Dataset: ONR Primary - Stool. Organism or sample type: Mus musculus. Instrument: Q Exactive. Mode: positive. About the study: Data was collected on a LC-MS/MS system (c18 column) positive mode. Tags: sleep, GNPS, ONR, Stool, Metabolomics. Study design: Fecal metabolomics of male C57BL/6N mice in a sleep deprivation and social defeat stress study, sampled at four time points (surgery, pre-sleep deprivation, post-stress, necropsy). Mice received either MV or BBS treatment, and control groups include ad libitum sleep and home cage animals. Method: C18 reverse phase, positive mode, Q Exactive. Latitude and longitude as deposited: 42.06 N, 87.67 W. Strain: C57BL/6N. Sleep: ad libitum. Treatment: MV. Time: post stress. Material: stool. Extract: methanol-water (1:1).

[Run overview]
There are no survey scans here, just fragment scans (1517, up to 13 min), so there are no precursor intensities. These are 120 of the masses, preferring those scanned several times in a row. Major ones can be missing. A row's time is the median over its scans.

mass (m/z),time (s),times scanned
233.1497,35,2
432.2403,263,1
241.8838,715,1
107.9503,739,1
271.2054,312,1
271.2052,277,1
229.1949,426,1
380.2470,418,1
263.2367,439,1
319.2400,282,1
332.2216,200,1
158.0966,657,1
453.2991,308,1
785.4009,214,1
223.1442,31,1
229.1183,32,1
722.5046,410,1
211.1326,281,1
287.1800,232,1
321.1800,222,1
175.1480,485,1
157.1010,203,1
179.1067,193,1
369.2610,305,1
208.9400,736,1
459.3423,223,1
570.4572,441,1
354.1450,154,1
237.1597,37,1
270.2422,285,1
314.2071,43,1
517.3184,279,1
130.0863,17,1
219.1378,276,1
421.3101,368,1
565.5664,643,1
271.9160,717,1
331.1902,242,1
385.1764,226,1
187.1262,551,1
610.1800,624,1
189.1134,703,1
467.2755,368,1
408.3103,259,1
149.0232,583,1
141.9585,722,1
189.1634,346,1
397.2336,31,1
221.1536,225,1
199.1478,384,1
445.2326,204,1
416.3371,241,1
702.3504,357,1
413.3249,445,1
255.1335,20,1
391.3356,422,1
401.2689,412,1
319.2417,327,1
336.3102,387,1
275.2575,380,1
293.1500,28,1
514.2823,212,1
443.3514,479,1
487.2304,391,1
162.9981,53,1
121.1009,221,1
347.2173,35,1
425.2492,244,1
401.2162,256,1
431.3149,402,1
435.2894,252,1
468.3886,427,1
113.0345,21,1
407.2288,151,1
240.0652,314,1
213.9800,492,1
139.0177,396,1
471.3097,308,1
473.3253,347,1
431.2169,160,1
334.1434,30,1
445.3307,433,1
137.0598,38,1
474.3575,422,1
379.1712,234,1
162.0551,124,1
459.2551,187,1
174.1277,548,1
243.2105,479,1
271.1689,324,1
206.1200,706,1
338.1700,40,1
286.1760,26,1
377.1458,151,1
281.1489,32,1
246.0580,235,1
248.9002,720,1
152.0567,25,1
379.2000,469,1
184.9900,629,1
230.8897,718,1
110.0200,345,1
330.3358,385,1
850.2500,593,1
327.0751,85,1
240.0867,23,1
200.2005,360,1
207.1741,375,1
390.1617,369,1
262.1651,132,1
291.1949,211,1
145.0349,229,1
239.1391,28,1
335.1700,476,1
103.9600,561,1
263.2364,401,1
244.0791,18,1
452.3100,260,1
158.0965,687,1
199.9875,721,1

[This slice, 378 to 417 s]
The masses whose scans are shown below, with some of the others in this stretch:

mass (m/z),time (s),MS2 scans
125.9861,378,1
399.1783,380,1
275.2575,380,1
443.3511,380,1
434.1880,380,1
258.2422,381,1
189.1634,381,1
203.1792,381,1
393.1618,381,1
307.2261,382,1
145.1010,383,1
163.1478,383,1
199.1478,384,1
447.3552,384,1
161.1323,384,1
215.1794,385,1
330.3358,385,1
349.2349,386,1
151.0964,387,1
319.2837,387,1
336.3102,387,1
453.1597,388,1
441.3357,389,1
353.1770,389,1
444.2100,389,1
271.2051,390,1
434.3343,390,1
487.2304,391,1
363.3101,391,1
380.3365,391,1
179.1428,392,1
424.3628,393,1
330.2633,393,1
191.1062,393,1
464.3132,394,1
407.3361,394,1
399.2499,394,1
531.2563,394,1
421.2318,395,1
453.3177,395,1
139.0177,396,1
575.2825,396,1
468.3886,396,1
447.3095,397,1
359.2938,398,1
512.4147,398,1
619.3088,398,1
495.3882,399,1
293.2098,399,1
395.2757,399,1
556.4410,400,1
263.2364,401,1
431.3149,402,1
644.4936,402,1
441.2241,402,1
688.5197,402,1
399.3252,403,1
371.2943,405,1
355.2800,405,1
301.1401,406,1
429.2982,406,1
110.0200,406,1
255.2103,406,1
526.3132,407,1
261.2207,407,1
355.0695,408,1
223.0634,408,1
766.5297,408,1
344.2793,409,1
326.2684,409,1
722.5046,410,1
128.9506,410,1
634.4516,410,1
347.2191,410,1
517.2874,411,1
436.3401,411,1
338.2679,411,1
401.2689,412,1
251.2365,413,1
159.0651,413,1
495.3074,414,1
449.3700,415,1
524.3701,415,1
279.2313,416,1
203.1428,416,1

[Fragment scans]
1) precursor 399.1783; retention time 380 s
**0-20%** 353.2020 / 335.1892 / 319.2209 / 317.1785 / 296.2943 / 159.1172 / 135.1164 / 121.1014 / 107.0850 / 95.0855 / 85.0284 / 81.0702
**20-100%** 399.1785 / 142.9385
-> Low-mass fragments fit 135.1164 C10H15+, 121.1014 C9H13+, 107.0850 C8H11+, 95.0855 C7H11+, 85.0284 C4H5O2+, 81.0702 C6H9+. No confident formula. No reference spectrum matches.

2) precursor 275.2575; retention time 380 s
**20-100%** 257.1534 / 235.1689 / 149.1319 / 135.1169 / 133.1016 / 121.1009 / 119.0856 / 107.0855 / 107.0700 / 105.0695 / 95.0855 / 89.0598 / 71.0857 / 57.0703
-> Low-mass fragments fit 107.0700 C4H11O3+, 89.0598 C4H9O2+, 71.0857 C5H11+, 57.0703 C4H9+. Possible markers: 89.0598 (polyethylene glycol unit). No confident formula. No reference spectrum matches.

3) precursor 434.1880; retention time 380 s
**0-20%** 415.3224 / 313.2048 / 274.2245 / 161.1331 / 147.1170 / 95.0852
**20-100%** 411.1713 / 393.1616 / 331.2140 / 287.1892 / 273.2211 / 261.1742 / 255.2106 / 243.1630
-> Low-mass fragments fit 161.1331 C12H17+, 147.1170 C11H15+, 95.0852 C7H11+. No confident formula. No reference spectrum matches.

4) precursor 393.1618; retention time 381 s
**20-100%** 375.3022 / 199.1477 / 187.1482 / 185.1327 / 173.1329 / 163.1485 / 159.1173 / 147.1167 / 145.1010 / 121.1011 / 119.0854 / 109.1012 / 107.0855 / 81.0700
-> Low-mass fragments fit 173.1329 C13H17+, 163.1485 C12H19+, 159.1173 C12H15+, 147.1167 C11H15+, 145.1010 C11H13+, 121.1011 C9H13+, 119.0854 C9H11+, 109.1012 C8H13+, 107.0855 C8H11+, 81.0700 C6H9+. Candidate ion formulas, none certain: C25H26ClO2+ 0.19. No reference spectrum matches.

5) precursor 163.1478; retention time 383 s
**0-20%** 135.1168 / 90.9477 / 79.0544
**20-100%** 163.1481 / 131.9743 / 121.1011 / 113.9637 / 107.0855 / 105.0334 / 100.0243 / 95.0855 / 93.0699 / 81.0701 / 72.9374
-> The ion is C12H19+. This scan alone may not settle the call.

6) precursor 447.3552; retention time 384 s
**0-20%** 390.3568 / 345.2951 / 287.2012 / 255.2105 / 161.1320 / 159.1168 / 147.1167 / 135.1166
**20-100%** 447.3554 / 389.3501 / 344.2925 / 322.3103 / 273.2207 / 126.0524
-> Tentatively CCCCCCCCC=CCCCCCCCC(=O)NCCC[N+](C)(C)CC(=O)[O-] or a related isomer (C25H48N2O3, [M+Na]+).
Peak assignments:
  126.0524 C4H9NNaO2+
  135.1166 C10H15+
  147.1167 C11H15+
  159.1168 C12H15+
  161.1320 C12H17+
  322.3103 C21H40NO+ (C4H8NNaO2 lost)
  344.2925 C21H39NNaO+ (C4H9NO2 lost)
  389.3501 C23H46N2NaO+ (C2H2O2 lost)
  447.3554 C25H48N2NaO3+ (precursor)

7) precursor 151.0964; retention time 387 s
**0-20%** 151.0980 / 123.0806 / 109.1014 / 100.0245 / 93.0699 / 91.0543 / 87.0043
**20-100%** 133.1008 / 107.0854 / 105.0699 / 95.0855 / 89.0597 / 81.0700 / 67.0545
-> Likely Triethylene glycol, OCCOCCOCCO (C6H14O4, [M+H]+).

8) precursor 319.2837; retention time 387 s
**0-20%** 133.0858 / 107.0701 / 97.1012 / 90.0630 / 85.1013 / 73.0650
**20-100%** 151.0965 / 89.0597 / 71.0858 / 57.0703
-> Likely formula C18H38O4 ([M+H]+, ion C18H39O4+). Class: Organooxygen compounds.
Peak assignments:
  57.0703 C4H9+
  71.0858 C5H11+
  85.1013 C6H13+
  107.0701 C4H11O3+
  151.0965 C6H15O4+ (C12H24 lost)

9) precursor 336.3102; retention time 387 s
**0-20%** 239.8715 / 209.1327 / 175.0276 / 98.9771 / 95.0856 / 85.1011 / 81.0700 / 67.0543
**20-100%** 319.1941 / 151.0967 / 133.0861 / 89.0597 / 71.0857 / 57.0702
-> Comes out with scan 8, and together they fit one molecule, C18H38O4, as [M+H]+ there and [M+NH4]+ here. [M+NH4]+ of C18H38O4; probably Triethylene Glycol Monododecyl Ether, CCCCCCCCCCCCOCCOCCOCCO or a near isomer. Class: Organooxygen compounds.
Peak assignments:
  57.0702 C4H9+
  67.0543 C5H7+
  71.0857 C5H11+
  81.0700 C6H9+
  85.1011 C6H13+
  95.0856 C7H11+
  151.0967 C6H15O4+ (C12H27N lost)

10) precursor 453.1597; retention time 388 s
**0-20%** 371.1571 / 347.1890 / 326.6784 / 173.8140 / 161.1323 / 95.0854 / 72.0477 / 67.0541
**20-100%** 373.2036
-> Neutral losses: SO3 to 373.2036. Low-mass fragments fit 161.1323 C12H17+, 95.0854 C7H11+, 67.0541 C5H7+. Candidate ion formulas, none certain: C19H33O8S2+ 0.39. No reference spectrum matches.

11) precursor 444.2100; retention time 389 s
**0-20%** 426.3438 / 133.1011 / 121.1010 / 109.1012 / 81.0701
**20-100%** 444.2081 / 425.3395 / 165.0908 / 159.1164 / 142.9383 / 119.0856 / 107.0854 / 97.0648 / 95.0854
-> Low-mass fragments fit 159.1164 C12H15+, 133.1011 C10H13+, 121.1010 C9H13+, 119.0856 C9H11+, 109.1012 C8H13+, 107.0854 C8H11+, 97.0648 C6H9O+, 95.0854 C7H11+, 81.0701 C6H9+. No confident formula. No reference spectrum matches.

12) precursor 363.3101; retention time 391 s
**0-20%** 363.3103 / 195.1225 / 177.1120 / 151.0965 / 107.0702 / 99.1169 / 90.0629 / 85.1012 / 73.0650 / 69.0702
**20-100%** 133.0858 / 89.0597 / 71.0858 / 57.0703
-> C20H42O5, seen as [M+H]+. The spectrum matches 3,6,9,12-Tetraoxatetracosan-1-ol, CCCCCCCCCCCCOCCOCCOCCOCCO (MSI level 2). Chain isomers are possible.
Peak assignments:
  57.0703 C4H9+
  69.0702 C5H9+
  71.0858 C5H11+
  73.0650 C4H9O+
  85.1012 C6H13+
  99.1169 C7H15+
  107.0702 C4H11O3+
  151.0965 C6H15O4+
  195.1225 C8H19O5+ (C12H24 lost)
  363.3103 C20H43O5+ (precursor)

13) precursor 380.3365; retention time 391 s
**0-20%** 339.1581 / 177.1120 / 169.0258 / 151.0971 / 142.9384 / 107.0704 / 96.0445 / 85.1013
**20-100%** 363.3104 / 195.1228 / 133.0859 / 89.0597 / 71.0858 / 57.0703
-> Comes out with scan 12, and the two masses fit one molecule, C20H42O5, as [M+H]+ there and [M+NH4]+ here. [M+NH4]+ of C20H42O5; probably 3,6,9,12-Tetraoxatetracosan-1-ol, CCCCCCCCCCCCOCCOCCOCCOCCO or a near isomer. Class: Organooxygen compounds.
Peak assignments:
  57.0703 C4H9+
  71.0858 C5H11+
  85.1013 C6H13+
  107.0704 C4H11O3+
  195.1228 C8H19O5+ (C12H27N lost)
  363.3104 C20H43O5+ (NH3 lost)

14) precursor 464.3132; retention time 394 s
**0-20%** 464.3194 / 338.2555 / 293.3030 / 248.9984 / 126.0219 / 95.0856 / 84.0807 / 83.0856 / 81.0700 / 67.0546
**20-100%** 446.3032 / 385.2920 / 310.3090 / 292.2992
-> The ion is C23H47NO6P+. Class: Glycerophospholipids.
Peak assignments:
  67.0546 C5H7+
  81.0700 C6H9+
  83.0856 C6H11+
  84.0807 C5H10N+
  95.0856 C7H11+
  292.2992 C20H38N+ (C3H9O6P lost)
  310.3090 C20H40NO+ (C3H7O5P lost)
  446.3032 C23H45NO5P+ (H2O lost)

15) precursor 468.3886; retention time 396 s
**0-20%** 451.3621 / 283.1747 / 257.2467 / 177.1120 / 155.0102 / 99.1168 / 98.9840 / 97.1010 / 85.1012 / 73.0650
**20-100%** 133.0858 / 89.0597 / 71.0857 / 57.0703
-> Tentatively Hexaethylene glycol monododecyl ether, CCCCCCCCCCCCOCCOCCOCCOCCOCCOCCO or a related isomer (C24H50O7, [M+NH4]+). Class: Organooxygen compounds.
Peak assignments:
  57.0703 C4H9+
  71.0857 C5H11+
  73.0650 C4H9O+
  85.1012 C6H13+
  97.1010 C7H13+
  257.2467 C16H33O2+
  283.1747 C12H27O7+ (C12H27N lost)
  451.3621 C24H51O7+ (NH3 lost)

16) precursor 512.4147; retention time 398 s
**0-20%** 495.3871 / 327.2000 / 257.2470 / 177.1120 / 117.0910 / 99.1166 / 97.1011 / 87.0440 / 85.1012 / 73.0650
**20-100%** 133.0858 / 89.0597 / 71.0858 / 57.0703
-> Tentatively Dodecylheptaglycol, CCCCCCCCCCCCOCCOCCOCCOCCOCCOCCOCCO or a related isomer (C26H54O8, [M+NH4]+). Class: Organooxygen compounds.
Peak assignments:
  57.0703 C4H9+
  71.0858 C5H11+
  73.0650 C4H9O+
  85.1012 C6H13+
  89.0597 C4H9O2+
  97.1011 C7H13+
  133.0858 C6H13O3+
  177.1120 C8H17O4+
  257.2470 C16H33O2+
  327.2000 C14H31O8+ (C12H27N lost)
  495.3871 C26H55O8+ (NH3 lost)

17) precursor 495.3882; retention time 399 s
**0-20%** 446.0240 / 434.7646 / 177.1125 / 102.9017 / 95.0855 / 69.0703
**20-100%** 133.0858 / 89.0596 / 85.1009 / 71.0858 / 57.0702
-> Comes out with scan 16, and together they fit one molecule, C26H54O8, as [M+NH4]+ there and [M+H]+ here. Tentatively Dodecylheptaglycol, CCCCCCCCCCCCOCCOCCOCCOCCOCCOCCOCCO or a related isomer (C26H54O8, [M+H]+). Class: Organooxygen compounds.
Peak assignments:
  57.0702 C4H9+
  71.0858 C5H11+
  85.1009 C6H13+
  89.0596 C4H9O2+
  95.0855 C7H11+
  133.0858 C6H13O3+
  177.1125 C8H17O4+

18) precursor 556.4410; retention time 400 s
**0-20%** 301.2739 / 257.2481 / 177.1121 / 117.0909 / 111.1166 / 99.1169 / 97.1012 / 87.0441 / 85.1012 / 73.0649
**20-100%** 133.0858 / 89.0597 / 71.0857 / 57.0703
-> [M+NH4]+ of C28H58O9; probably Octaethylene glycol monododecyl ether, CCCCCCCCCCCCOCCOCCOCCOCCOCCOCCOCCOCCO or a near isomer. Class: Organooxygen compounds.
Peak assignments:
  57.0703 C4H9+
  71.0857 C5H11+
  73.0649 C4H9O+
  85.1012 C6H13+
  87.0441 C4H7O2+
  89.0597 C4H9O2+
  117.0909 C6H13O2+
  133.0858 C6H13O3+
  177.1121 C8H17O4+
  257.2481 C16H33O2+

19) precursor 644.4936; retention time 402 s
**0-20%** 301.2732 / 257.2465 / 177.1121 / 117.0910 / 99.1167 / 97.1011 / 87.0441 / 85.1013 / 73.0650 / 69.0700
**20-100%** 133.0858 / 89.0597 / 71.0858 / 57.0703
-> Tentatively CCCCCCCCCCCCOCCOCCOCCOCCOCCOCCOCCOCCOCCOCCO or a related isomer (C32H66O11, [M+NH4]+). Class: Organooxygen compounds.
Peak assignments:
  57.0703 C4H9+
  71.0858 C5H11+
  73.0650 C4H9O+
  85.1013 C6H13+
  87.0441 C4H7O2+
  89.0597 C4H9O2+
  117.0910 C6H13O2+
  133.0858 C6H13O3+
  177.1121 C8H17O4+
  257.2465 C16H33O2+
  301.2732 C18H37O3+

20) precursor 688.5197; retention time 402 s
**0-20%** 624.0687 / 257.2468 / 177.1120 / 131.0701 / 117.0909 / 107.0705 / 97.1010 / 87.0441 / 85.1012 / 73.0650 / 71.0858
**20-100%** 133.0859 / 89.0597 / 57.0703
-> Tentatively CCCCCCCCCCCCOCCOCCOCCOCCOCCOCCOCCOCCOCCOCCOCCO or a related isomer (C34H70O12, [M+NH4]+). Class: Organooxygen compounds.
Peak assignments:
  57.0703 C4H9+
  71.0858 C5H11+
  73.0650 C4H9O+
  85.1012 C6H13+
  87.0441 C4H7O2+
  89.0597 C4H9O2+
  117.0909 C6H13O2+
  133.0859 C6H13O3+
  177.1120 C8H17O4+

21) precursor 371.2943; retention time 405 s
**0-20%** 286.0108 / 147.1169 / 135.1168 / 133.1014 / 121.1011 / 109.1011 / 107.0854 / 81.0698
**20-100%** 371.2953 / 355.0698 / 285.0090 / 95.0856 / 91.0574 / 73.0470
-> The ion is C25H39O2+. Some main peaks are unassigned, so the spectrum may be mixed.

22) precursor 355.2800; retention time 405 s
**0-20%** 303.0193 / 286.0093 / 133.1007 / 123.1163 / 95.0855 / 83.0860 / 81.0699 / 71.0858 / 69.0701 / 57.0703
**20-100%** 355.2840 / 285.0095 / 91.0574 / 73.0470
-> Likely siloxane background ion.

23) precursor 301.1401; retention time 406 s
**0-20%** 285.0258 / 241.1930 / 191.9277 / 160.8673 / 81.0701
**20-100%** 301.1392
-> Best ion formula, uncertain: C16H22NaO4+. This scan alone may not settle the call.

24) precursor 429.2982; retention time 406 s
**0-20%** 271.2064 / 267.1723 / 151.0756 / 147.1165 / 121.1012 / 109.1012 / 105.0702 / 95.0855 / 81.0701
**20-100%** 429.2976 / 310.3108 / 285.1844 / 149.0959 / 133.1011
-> Likely formula C27H40O4 ([M+H]+, ion C27H41O4+). This scan alone may not settle the call.
Peak assignments:
  81.0701 C6H9+
  95.0855 C7H11+
  105.0702 C8H9+
  109.1012 C8H13+
  121.1012 C9H13+
  133.1011 C10H13+
  147.1165 C11H15+
  149.0959 C10H13O+
  151.0756 C9H11O2+
  271.2064 C19H27O+ (C8H14O3 lost)
  285.1844 C19H25O2+ (C8H16O2 lost)
  429.2976 C27H41O4+ (precursor)

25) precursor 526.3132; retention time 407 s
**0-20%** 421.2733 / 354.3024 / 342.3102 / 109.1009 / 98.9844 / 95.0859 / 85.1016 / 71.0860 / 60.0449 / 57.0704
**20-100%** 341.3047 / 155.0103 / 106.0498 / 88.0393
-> A weak lead: LPS 18:0, C24H48NO9P, [M+H]+.
Peak assignments:
  57.0704 C4H9+
  60.0449 C2H6NO+
  71.0860 C5H11+
  85.1016 C6H13+
  88.0393 C3H6NO2+
  95.0859 C7H11+
  98.9844 H4O4P+
  106.0498 C3H8NO3+
  109.1009 C8H13+
  155.0103 C3H8O5P+
  341.3047 C21H41O3+ (C3H8NO6P lost)

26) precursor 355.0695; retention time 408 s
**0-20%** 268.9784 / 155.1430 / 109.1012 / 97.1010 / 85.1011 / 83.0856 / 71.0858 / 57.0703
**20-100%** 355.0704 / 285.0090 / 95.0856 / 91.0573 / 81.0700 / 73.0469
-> Likely metal adduct ion.

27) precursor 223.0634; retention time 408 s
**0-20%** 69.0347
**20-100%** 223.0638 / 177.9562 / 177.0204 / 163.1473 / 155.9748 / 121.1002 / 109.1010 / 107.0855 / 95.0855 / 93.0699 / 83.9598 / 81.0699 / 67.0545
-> Likely inorganic or metal-containing ion. This scan alone may not settle the call.

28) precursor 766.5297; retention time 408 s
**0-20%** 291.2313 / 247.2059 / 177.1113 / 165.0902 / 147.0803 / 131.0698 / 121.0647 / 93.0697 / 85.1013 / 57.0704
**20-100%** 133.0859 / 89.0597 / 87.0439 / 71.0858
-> Tentatively CCCCCCCCCc1ccc(OCCOCCOCCOCCOCCOCCOCCOCCOCCOCCOCCOCCO)cc1 or a related isomer (C39H72O13, [M+NH4]+). Class: Phenol ethers.
Structure candidates for C39H72O13 [M+NH4]+, most likely first:
  CCCCCCCCCc1ccc(OCCOCCOCCOCCOCCOCCOCCOCCOCCOCCOCCOCCO)cc1 34%
  CCCCCCC(C)(C)c1ccc(OCCOCCOCCOCCOCCOCCOCCOCCOCCOCCOCCOCCO)cc1 10%
  CCC(C)CCC(CC)c1ccc(OCCOCCOCCOCCOCCOCCOCCOCCOCCOCCOCCOCCO)cc1 6%
  CCCCC(CCCC)c1ccc(OCCOCCOCCOCCOCCOCCOCCOCCOCCOCCOCCOCCO)cc1 3%
  none of these 47%
Peak assignments:
  57.0704 C4H9+
  71.0858 C5H11+
  85.1013 C6H13+
  87.0439 C4H7O2+
  89.0597 C4H9O2+
  93.0697 C7H9+
  121.0647 C8H9O+
  131.0698 C6H11O3+
  133.0859 C6H13O3+
  147.0803 C10H11O+
  165.0902 C10H13O2+
  177.1113 C8H17O4+
  247.2059 C17H27O+
  291.2313 C19H31O2+

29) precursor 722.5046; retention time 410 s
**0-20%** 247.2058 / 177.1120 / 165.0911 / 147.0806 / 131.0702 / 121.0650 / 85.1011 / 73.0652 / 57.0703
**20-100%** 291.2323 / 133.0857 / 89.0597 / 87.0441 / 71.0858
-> Tentatively CCCCCCCCCc1ccc(OCCOCCOCCOCCOCCOCCOCCOCCOCCOCCOCCO)cc1 or a related isomer (C37H68O12, [M+NH4]+). Class: Phenol ethers.
Structure candidates for C37H68O12 [M+NH4]+, most likely first:
  CCCCCCCCCc1ccc(OCCOCCOCCOCCOCCOCCOCCOCCOCCOCCOCCO)cc1 37%
  CCCCCCC(C)(C)c1ccc(OCCOCCOCCOCCOCCOCCOCCOCCOCCOCCOCCO)cc1 11%
  CCC(C)CCC(CC)c1ccc(OCCOCCOCCOCCOCCOCCOCCOCCOCCOCCOCCO)cc1 6%
  none of these 46%
Peak assignments:
  57.0703 C4H9+
  71.0858 C5H11+
  85.1011 C6H13+
  87.0441 C4H7O2+
  89.0597 C4H9O2+
  121.0650 C8H9O+
  131.0702 C6H11O3+
  133.0857 C6H13O3+
  147.0806 C10H11O+
  165.0911 C10H13O2+
  177.1120 C8H17O4+
  247.2058 C17H27O+
  291.2323 C19H31O2+

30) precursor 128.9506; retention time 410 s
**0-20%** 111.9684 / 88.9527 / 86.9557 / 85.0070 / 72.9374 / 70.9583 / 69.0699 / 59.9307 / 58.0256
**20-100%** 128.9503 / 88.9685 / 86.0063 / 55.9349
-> Likely inorganic or metal-containing ion.

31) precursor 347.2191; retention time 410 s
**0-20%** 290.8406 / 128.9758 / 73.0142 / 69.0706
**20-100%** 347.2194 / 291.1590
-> Best ion formula, uncertain: C19H32NaO4+. This scan alone may not settle the call.

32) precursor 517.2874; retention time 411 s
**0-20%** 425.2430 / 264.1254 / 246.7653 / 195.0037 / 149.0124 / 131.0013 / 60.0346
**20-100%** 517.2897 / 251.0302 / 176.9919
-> A weak lead: LPG O-18:2, C24H47O8P, [M+Na]+.
Peak assignments:
  176.9919 C3H7NaO5P+
  195.0037 C3H9NaO6P+
  517.2897 C24H47NaO8P+ (precursor)

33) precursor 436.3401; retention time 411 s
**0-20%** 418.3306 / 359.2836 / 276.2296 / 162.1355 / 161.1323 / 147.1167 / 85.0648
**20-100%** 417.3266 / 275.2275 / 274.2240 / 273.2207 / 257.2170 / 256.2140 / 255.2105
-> Low-mass fragments fit 161.1323 C12H17+, 147.1167 C11H15+, 85.0648 C5H9O+. No confident formula. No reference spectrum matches.

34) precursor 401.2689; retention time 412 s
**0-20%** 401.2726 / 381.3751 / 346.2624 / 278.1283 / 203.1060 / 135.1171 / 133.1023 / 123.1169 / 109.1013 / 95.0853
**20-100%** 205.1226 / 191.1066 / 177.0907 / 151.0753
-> Tentatively 11'-carboxy-gamma-tocotrienol, CC(=CCCC1(C)CCc2cc(O)c(C)c(C)c2O1)CCC=C(C)CCC(=O)O (C25H36O4, [M+H]+). Class: Prenol lipids.
Structure candidates for C25H36O4 [M+H]+, most likely first:
  11'-carboxy-gamma-tocotrienol, CC(=CCCC1(C)CCc2cc(O)c(C)c(C)c2O1)CCC=C(C)CCC(=O)O 56%
  none of these 44%
Peak assignments:
  95.0853 C7H11+
  109.1013 C8H13+
  123.1169 C9H15+
  135.1171 C10H15+
  151.0753 C9H11O2+
  177.0907 C11H13O2+
  191.1066 C12H15O2+
  203.1060 C13H15O2+ (C12H22O2 lost)
  205.1226 C13H17O2+ (C12H20O2 lost)
  401.2726 C25H37O4+ (precursor)

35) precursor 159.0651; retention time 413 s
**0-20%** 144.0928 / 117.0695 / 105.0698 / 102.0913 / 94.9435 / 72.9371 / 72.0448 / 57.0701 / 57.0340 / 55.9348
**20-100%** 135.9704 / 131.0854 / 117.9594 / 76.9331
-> Likely inorganic or metal-containing ion. This scan alone may not settle the call.

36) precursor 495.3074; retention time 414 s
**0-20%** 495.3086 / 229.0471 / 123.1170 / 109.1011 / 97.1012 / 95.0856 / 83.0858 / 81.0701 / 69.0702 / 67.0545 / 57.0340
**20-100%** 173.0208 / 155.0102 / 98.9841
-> Likely formula C24H47O8P ([M+H]+, ion C24H48O8P+). Class: Glycerophospholipids.
Peak assignments:
  67.0545 C5H7+
  81.0701 C6H9+
  95.0856 C7H11+
  98.9841 H4O4P+
  109.1011 C8H13+
  155.0102 C3H8O5P+
  173.0208 C3H10O6P+
  229.0471 C6H14O7P+
  495.3086 C24H48O8P+ (precursor)

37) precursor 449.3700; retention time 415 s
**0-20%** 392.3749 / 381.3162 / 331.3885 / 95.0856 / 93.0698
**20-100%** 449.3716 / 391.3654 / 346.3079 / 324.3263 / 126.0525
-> Tentatively carboxymethyl-dimethyl-[3-(octadecanoylamino)propyl]azanium, CCCCCCCCCCCCCCCCCC(=O)NCCC[N+](C)(C)CC(=O)[O-] or a related isomer (C25H50N2O3, [M+Na]+).
Peak assignments:
  93.0698 C7H9+
  95.0856 C7H11+
  126.0525 C4H9NNaO2+
  324.3263 C21H42NO+ (C4H8NNaO2 lost)
  346.3079 C21H41NNaO+ (C4H9NO2 lost)
  391.3654 C23H48N2NaO+ (C2H2O2 lost)
  449.3716 C25H50N2NaO3+ (precursor)

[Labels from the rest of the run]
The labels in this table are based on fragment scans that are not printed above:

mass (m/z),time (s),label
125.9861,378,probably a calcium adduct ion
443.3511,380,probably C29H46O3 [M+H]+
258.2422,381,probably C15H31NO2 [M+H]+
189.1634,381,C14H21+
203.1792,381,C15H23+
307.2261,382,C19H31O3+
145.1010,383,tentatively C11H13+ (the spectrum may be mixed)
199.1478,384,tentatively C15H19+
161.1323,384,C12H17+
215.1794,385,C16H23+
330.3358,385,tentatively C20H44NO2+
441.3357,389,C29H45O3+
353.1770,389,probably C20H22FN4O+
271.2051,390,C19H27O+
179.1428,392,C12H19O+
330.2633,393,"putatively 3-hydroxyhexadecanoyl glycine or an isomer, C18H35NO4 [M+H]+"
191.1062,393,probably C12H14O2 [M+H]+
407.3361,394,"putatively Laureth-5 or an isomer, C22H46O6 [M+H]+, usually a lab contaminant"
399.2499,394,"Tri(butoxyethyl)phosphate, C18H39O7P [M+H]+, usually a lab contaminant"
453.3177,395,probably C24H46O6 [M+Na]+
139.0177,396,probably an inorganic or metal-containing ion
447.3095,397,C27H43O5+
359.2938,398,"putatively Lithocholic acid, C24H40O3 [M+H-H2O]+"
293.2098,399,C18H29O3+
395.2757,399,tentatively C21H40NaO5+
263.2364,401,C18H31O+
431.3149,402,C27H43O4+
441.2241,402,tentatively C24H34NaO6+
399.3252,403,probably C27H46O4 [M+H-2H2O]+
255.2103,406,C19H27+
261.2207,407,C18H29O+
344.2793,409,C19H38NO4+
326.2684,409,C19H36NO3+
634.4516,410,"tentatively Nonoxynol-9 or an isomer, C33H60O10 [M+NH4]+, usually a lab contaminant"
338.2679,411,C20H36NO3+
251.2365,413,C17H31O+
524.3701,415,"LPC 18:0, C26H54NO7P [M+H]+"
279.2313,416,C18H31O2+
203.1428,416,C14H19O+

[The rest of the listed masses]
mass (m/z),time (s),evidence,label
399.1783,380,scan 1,not assigned
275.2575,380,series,"likely an ethoxylated polymer, in a series 44.026 Da apart in neutral mass"
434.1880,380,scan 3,not assigned
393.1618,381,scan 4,not assigned
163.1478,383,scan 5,probably C12H19+
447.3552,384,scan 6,"tentatively CCCCCCCCC=CCCCCCCCC(=O)NCCC[N+](C)(C)CC(=O)[O-] or an isomer, C25H48N2O3 [M+Na]+, usually a lab contaminant"
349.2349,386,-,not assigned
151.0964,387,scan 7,"likely Triethylene glycol, C6H14O4 [M+H]+, usually a lab contaminant"
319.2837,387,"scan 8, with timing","probably [M+H]+ of the molecule that gives 336.3102 (likely Triethylene Glycol Monododecyl Ether or an isomer), usually a lab contaminant"
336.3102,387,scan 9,"likely Triethylene Glycol Monododecyl Ether or an isomer, C18H38O4 [M+NH4]+, usually a lab contaminant"
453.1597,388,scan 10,not assigned
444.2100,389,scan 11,not assigned
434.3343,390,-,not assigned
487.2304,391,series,"likely an ethoxylated polymer, in a series 44.026 Da apart in neutral mass"
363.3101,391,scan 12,"putatively 3,6,9,12-Tetraoxatetracosan-1-ol or an isomer, C20H42O5 [M+H]+, usually a lab contaminant"
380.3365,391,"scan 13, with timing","probably [M+NH4]+ of the molecule that gives 363.3101 (putatively 3,6,9,12-Tetraoxatetracosan-1-ol or an isomer), usually a lab contaminant"
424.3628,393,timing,"probably [M+NH4]+ of the molecule that gives 407.3361 (putatively Laureth-5 or an isomer), usually a lab contaminant"
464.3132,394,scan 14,C23H47NO6P+
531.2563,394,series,"likely an ethoxylated polymer, in a series 44.026 Da apart in neutral mass"
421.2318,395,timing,"probably [M+Na]+ of the molecule that gives 399.2499 (Tri(butoxyethyl)phosphate), usually a lab contaminant"
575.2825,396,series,"likely an ethoxylated polymer, in a series 44.026 Da apart in neutral mass"
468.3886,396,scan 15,"tentatively Hexaethylene glycol monododecyl ether or an isomer, C24H50O7 [M+NH4]+, usually a lab contaminant"
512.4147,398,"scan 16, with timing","probably [M+NH4]+ of the molecule that gives 495.3882 (tentatively Dodecylheptaglycol or an isomer), usually a lab contaminant"
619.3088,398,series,"likely an ethoxylated polymer, in a series 44.026 Da apart in neutral mass"
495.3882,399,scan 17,"tentatively Dodecylheptaglycol or an isomer, C26H54O8 [M+H]+, usually a lab contaminant"
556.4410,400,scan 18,"likely Octaethylene glycol monododecyl ether or an isomer, C28H58O9 [M+NH4]+, usually a lab contaminant"
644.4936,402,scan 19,"tentatively CCCCCCCCCCCCOCCOCCOCCOCCOCCOCCOCCOCCOCCOCCO or an isomer, C32H66O11 [M+NH4]+, usually a lab contaminant"
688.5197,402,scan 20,"tentatively CCCCCCCCCCCCOCCOCCOCCOCCOCCOCCOCCOCCOCCOCCOCCO or an isomer, C34H70O12 [M+NH4]+, usually a lab contaminant"
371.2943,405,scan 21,probably C25H39O2+ (the spectrum may be mixed)
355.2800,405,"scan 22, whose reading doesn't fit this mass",not assigned
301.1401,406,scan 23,tentatively C16H22NaO4+
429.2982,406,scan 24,probably C27H40O4 [M+H]+
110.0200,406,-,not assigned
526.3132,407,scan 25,"tentatively LPS 18:0, C24H48NO9P [M+H]+"
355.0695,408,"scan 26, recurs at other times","probably a metal adduct ion (perhaps background, or a peak's tail)"
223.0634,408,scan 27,probably an inorganic or metal-containing ion
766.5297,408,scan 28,"tentatively CCCCCCCCCc1ccc(OCCOCCOCCOCCOCCOCCOCCOCCOCCOCCOCCOCCO)cc1 or an isomer, C39H72O13 [M+NH4]+, usually a lab contaminant"
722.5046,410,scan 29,"tentatively CCCCCCCCCc1ccc(OCCOCCOCCOCCOCCOCCOCCOCCOCCOCCOCCO)cc1 or an isomer, C37H68O12 [M+NH4]+, usually a lab contaminant"
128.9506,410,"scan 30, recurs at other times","probably an inorganic or metal-containing ion (perhaps background, or a peak's tail)"
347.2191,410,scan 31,tentatively C19H32NaO4+
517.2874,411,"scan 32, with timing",probably [M+Na]+ of the molecule that gives 495.3074 (C24H47O8P)
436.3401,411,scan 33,not assigned
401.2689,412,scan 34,"tentatively 11'-carboxy-gamma-tocotrienol, C25H36O4 [M+H]+"
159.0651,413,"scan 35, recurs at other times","probably an inorganic or metal-containing ion (perhaps background, or a peak's tail)"
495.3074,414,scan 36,probably C24H47O8P [M+H]+
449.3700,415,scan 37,"tentatively carboxymethyl-dimethyl-[3-(octadecanoylamino)propyl]azanium or an isomer, C25H50N2O3 [M+Na]+, usually a lab contaminant"

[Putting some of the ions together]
- At 387 s, 2 masses probably come from one molecule, likely Triethylene Glycol Monododecyl Ether or an isomer (C18H38O4), usually a lab contaminant: 336.3102 [M+NH4]+ and 319.2837 [M+H]+.
- At 391 s, 2 masses probably come from one molecule, putatively 3,6,9,12-Tetraoxatetracosan-1-ol or an isomer (C20H42O5), usually a lab contaminant: 363.3101 [M+H]+ and 380.3365 [M+NH4]+.
- At 394 s, 2 masses probably come from one molecule, putatively Laureth-5 or an isomer (C22H46O6), usually a lab contaminant: 407.3361 [M+H]+ and 424.3628 [M+NH4]+.
- At 394 s, 2 masses probably come from one molecule, Tri(butoxyethyl)phosphate (C18H39O7P), usually a lab contaminant: 399.2499 [M+H]+ and 421.2318 [M+Na]+.
- At 399 s, 2 masses probably come from one molecule, tentatively Dodecylheptaglycol or an isomer (C26H54O8), usually a lab contaminant: 495.3882 [M+H]+ and 512.4147 [M+NH4]+.
- At 414 s, 2 masses probably come from one molecule, C24H47O8P: 495.3074 [M+H]+ and 517.2874 [M+Na]+.